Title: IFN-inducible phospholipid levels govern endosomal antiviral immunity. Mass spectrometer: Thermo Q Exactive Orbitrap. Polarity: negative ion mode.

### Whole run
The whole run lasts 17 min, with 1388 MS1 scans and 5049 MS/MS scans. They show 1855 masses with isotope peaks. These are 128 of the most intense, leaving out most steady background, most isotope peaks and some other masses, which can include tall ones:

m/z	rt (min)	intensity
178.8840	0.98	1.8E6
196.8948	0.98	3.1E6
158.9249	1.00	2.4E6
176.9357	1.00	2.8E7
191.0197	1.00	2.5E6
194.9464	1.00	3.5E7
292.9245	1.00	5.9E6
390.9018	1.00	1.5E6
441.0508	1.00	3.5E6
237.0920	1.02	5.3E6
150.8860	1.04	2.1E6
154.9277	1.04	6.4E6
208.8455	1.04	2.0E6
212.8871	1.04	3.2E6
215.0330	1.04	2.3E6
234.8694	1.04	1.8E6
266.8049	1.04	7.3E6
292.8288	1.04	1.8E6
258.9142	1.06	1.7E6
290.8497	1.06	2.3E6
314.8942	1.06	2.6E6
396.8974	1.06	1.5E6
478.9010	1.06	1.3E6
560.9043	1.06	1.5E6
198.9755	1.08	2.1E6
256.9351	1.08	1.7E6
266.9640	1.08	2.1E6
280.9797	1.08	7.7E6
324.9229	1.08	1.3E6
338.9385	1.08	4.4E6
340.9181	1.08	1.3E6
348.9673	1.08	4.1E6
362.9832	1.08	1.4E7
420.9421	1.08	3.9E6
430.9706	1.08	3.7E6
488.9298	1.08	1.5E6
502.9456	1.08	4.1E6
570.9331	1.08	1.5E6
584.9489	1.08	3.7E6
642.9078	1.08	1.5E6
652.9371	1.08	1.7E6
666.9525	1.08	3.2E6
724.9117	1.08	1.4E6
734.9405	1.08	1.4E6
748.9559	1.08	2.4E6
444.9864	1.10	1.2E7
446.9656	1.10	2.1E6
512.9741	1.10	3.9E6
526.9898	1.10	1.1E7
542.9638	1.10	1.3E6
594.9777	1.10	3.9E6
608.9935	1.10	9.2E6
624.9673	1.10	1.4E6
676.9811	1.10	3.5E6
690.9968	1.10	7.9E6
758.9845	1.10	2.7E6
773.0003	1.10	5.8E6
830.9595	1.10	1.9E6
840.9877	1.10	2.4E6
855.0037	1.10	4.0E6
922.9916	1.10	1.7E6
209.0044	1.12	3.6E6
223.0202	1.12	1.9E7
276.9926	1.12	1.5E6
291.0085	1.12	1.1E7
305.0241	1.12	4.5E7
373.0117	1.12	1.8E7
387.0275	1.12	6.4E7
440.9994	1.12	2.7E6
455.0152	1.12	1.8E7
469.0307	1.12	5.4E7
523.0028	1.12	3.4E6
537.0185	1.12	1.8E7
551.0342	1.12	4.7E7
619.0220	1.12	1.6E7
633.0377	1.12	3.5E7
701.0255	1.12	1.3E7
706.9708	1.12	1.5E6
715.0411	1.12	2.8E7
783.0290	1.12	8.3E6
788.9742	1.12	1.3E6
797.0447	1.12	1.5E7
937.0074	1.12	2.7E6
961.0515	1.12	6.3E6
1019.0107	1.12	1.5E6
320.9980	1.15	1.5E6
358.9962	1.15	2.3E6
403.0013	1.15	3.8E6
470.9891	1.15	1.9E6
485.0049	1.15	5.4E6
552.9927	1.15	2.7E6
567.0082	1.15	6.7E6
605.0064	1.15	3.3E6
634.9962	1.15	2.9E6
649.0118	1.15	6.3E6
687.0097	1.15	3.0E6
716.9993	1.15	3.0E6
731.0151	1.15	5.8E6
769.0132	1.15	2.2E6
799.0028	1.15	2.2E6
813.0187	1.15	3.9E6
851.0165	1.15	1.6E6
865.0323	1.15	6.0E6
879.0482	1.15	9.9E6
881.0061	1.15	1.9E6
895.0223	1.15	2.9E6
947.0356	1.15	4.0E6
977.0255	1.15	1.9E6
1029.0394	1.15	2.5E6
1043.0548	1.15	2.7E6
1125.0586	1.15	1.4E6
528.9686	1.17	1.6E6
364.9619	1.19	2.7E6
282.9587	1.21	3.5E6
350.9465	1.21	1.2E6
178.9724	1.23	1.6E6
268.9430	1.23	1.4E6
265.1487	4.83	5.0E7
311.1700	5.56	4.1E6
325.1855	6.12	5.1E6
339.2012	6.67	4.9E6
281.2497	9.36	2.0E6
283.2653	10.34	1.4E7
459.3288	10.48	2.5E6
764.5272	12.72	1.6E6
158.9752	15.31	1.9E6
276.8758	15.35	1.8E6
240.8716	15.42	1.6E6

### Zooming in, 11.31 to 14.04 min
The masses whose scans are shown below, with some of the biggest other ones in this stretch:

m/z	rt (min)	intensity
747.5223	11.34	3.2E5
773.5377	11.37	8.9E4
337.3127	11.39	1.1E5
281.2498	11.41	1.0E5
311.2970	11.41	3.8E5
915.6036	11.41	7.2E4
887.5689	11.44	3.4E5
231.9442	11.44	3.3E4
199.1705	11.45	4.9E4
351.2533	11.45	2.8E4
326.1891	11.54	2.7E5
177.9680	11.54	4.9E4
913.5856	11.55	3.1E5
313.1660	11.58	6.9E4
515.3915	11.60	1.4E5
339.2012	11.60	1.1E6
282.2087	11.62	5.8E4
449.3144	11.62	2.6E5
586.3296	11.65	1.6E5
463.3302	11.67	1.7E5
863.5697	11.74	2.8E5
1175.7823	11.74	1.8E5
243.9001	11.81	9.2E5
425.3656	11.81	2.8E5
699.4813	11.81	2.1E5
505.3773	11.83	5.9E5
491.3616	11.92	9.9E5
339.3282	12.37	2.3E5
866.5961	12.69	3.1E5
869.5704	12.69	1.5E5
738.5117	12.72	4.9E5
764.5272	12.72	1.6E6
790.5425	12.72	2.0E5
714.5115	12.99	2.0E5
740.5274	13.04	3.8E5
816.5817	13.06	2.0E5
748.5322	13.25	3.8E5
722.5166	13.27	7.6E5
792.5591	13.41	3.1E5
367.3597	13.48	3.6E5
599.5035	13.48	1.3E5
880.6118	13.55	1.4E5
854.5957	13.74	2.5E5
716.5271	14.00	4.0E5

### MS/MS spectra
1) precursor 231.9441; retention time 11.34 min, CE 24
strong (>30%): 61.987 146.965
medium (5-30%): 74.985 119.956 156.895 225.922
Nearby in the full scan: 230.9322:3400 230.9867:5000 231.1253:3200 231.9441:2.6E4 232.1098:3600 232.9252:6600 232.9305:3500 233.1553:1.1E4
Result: Probably not a sample metabolite as such: salt cluster ion, N3O9Na2-. Confidence 0.97.

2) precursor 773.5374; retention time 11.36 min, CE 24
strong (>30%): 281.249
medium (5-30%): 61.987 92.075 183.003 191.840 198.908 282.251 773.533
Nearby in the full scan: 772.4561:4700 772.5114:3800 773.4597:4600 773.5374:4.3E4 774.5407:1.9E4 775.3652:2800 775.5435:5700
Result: Best ion formula, uncertain: C42H78O10P-.

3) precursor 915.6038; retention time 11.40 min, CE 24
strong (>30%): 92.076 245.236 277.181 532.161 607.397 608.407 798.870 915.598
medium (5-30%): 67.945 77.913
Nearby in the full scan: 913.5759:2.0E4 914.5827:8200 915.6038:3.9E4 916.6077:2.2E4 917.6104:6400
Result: Tentatively CC(C)(C)c1cc(CCC(=O)OCC(CO)(COC(=O)CCc2cc(C(C)(C)C)c(O)c(C(C)(C)C)c2)COC(=O)CCc2cc(C(C)(C)C)c(O)c(C(C)(C)C)c2)cc(C(C)(C)C)c1O (C56H84O10, [M-H]-).

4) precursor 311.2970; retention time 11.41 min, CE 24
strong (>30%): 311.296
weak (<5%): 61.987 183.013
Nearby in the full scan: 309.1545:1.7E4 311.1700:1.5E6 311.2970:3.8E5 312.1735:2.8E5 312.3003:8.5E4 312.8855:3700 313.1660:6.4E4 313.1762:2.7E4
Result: The ion is C20H39O2-. May be an in-source fragment. The spectrum may be mixed.

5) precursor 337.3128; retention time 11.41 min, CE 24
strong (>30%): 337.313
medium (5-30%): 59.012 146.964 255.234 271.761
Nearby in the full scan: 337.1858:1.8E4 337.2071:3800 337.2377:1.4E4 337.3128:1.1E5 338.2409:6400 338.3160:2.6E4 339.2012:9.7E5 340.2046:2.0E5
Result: Ion C22H41O2-, likely [M-H]- of C22H42O2; structure open. Confidence 0.77.
Fragment ions:
  255.234: C16H31O2- loss of C6H10
  337.313: C22H41O2- (precursor)

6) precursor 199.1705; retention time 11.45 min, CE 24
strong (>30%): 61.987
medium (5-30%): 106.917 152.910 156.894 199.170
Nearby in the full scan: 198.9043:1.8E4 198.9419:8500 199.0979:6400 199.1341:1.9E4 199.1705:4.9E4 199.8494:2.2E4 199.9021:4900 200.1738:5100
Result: Likely inorganic or metal-containing ion. Confidence 0.80. The spectrum may be mixed.

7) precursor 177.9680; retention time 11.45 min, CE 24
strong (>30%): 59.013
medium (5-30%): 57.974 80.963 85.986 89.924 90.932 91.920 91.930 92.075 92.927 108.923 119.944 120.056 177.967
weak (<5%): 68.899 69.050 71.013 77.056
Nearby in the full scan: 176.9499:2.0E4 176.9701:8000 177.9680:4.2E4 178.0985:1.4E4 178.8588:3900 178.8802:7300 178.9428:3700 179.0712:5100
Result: Likely inorganic or metal-containing ion. Confidence 0.80.

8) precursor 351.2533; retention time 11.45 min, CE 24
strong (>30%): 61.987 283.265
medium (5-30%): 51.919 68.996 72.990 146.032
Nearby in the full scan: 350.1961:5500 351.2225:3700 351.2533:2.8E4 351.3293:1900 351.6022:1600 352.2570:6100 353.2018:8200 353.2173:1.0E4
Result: The ion is C19H36NaO4-. This ion alone may not settle the call. Confidence 0.97.
Fragment ions:
  68.996: CH2NaO2-
  283.265: C18H35O2- loss of CHNaO2

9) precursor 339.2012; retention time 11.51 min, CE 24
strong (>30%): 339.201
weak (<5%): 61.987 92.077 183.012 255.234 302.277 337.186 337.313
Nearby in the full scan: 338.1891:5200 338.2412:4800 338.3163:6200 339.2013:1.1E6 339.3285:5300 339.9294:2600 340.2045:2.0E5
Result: Best ion formula, uncertain: C19H31O3S-.

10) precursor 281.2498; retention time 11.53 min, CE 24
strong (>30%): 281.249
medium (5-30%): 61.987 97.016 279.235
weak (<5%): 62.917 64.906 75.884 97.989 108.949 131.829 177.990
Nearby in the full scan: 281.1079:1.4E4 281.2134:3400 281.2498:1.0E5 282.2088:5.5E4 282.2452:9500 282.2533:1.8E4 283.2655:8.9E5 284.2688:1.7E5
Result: Best ion formula, uncertain: C18H33O2-. This scan alone may not settle the call.

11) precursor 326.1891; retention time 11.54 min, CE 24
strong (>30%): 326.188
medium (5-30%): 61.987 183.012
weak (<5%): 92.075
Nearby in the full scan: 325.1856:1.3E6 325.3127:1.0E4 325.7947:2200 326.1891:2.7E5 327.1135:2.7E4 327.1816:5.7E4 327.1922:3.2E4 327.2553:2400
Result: The ion is C18H29O3S-. The selected precursor is its M+1 isotope peak.

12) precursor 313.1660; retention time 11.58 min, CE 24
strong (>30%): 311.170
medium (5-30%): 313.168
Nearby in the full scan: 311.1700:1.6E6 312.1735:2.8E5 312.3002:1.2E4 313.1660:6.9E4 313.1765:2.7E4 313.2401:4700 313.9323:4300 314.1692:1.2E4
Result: Best ion formula, uncertain: C17H27O3S-. The selected precursor is its M+2 isotope peak. Confidence 0.56.

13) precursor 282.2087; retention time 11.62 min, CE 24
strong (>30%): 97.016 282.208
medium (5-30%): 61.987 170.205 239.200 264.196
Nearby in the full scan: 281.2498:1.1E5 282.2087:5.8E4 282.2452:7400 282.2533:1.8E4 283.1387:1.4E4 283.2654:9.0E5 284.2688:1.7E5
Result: Best ion formula, uncertain: C16H28NO3-.

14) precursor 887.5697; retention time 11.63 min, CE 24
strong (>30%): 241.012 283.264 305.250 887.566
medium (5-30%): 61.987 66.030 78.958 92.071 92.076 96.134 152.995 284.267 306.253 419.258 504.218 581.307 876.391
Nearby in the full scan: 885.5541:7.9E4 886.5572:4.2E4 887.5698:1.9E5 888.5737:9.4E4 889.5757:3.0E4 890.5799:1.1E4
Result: Level 3: PI 18:0_20:3 | C47H85O13P | [M-H]-.
Fragment ions:
  152.995: C3H6O5P-
  241.012: C6H10O8P-
  283.264: C18H35O2-
  419.258: C21H40O6P-
  887.566: C47H84O13P- (precursor)

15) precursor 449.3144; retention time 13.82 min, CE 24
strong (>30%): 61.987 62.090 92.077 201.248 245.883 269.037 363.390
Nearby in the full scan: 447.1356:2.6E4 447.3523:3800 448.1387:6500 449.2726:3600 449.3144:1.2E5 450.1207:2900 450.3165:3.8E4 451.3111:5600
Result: Best ion formula, uncertain: C23H45O8-. May be an in-source fragment. Some main peaks are unassigned, so the spectrum may be mixed.

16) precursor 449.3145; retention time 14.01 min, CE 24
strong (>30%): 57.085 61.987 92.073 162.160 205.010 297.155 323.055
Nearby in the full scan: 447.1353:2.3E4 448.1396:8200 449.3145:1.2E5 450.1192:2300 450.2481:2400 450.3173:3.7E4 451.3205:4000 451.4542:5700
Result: Best ion formula, uncertain: C23H45O8-. May be an in-source fragment. Some main peaks are unassigned, so the spectrum may be mixed.

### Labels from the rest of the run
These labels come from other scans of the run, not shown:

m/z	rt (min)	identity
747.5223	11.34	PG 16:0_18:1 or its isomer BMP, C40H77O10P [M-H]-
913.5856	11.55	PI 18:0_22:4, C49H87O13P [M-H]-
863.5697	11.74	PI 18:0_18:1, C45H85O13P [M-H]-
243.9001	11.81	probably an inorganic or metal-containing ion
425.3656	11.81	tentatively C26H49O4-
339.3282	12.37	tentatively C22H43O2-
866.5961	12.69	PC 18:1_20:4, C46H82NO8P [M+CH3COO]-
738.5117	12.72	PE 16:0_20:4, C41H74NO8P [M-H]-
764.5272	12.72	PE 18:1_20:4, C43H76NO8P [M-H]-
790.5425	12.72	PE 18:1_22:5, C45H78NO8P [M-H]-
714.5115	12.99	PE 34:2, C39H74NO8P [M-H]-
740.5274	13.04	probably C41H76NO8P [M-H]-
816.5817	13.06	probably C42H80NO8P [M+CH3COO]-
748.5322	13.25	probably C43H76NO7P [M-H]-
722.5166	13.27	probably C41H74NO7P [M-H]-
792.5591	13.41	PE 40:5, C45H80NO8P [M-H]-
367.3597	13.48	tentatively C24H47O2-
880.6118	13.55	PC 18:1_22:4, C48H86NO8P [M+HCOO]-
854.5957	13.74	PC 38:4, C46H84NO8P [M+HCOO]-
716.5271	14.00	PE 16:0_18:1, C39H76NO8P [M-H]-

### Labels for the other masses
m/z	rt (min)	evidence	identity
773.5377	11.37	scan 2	tentatively C42H78O10P-
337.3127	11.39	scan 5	probably C22H42O2 [M-H]-
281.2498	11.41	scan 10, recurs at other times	tentatively C18H33O2- (perhaps background, or a peak's tail)
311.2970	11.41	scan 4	probably C20H39O2- (the spectrum may be mixed)
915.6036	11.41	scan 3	tentatively CC(C)(C)c1cc(CCC(=O)OCC(CO)(COC(=O)CCc2cc(C(C)(C)C)c(O)c(C(C)(C)C)c2)COC(=O)CCc2cc(C(C)(C)C)c(O)c(C(C)(C)C)c2)cc(C(C)(C)C)c1O, C56H84O10 [M-H]-, usually a lab contaminant
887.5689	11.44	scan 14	PI 18:0_20:3, C47H85O13P [M-H]-
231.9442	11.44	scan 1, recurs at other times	probably a salt cluster ion (perhaps background, or a peak's tail)
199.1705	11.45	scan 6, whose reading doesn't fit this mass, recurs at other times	unknown (perhaps background, or a peak's tail)
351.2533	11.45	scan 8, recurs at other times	probably C19H36NaO4- (perhaps background, or a peak's tail)
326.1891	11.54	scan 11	perhaps an isotope peak of C18H29O3S-
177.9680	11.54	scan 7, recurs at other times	probably an inorganic or metal-containing ion (perhaps background, or a peak's tail)
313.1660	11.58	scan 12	perhaps an isotope peak of C17H27O3S-
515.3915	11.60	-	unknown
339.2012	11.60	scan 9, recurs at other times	tentatively C19H31O3S- (perhaps background, or a peak's tail)
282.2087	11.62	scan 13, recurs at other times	tentatively C16H28NO3- (perhaps background, or a peak's tail)
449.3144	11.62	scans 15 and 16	tentatively C23H45O8- (the spectrum may be mixed)
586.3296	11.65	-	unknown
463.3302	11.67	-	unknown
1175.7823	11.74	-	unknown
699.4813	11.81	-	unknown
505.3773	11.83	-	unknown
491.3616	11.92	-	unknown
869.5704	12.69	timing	probably [M+NO3]- of the molecule that gives 866.5961 (PC 18:1_20:4)
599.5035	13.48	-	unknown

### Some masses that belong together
- At 12.69 min, 2 masses probably come from one molecule, PC 18:1_20:4 (C46H82NO8P): 866.5961 [M+CH3COO]- and 869.5704 [M+NO3]-.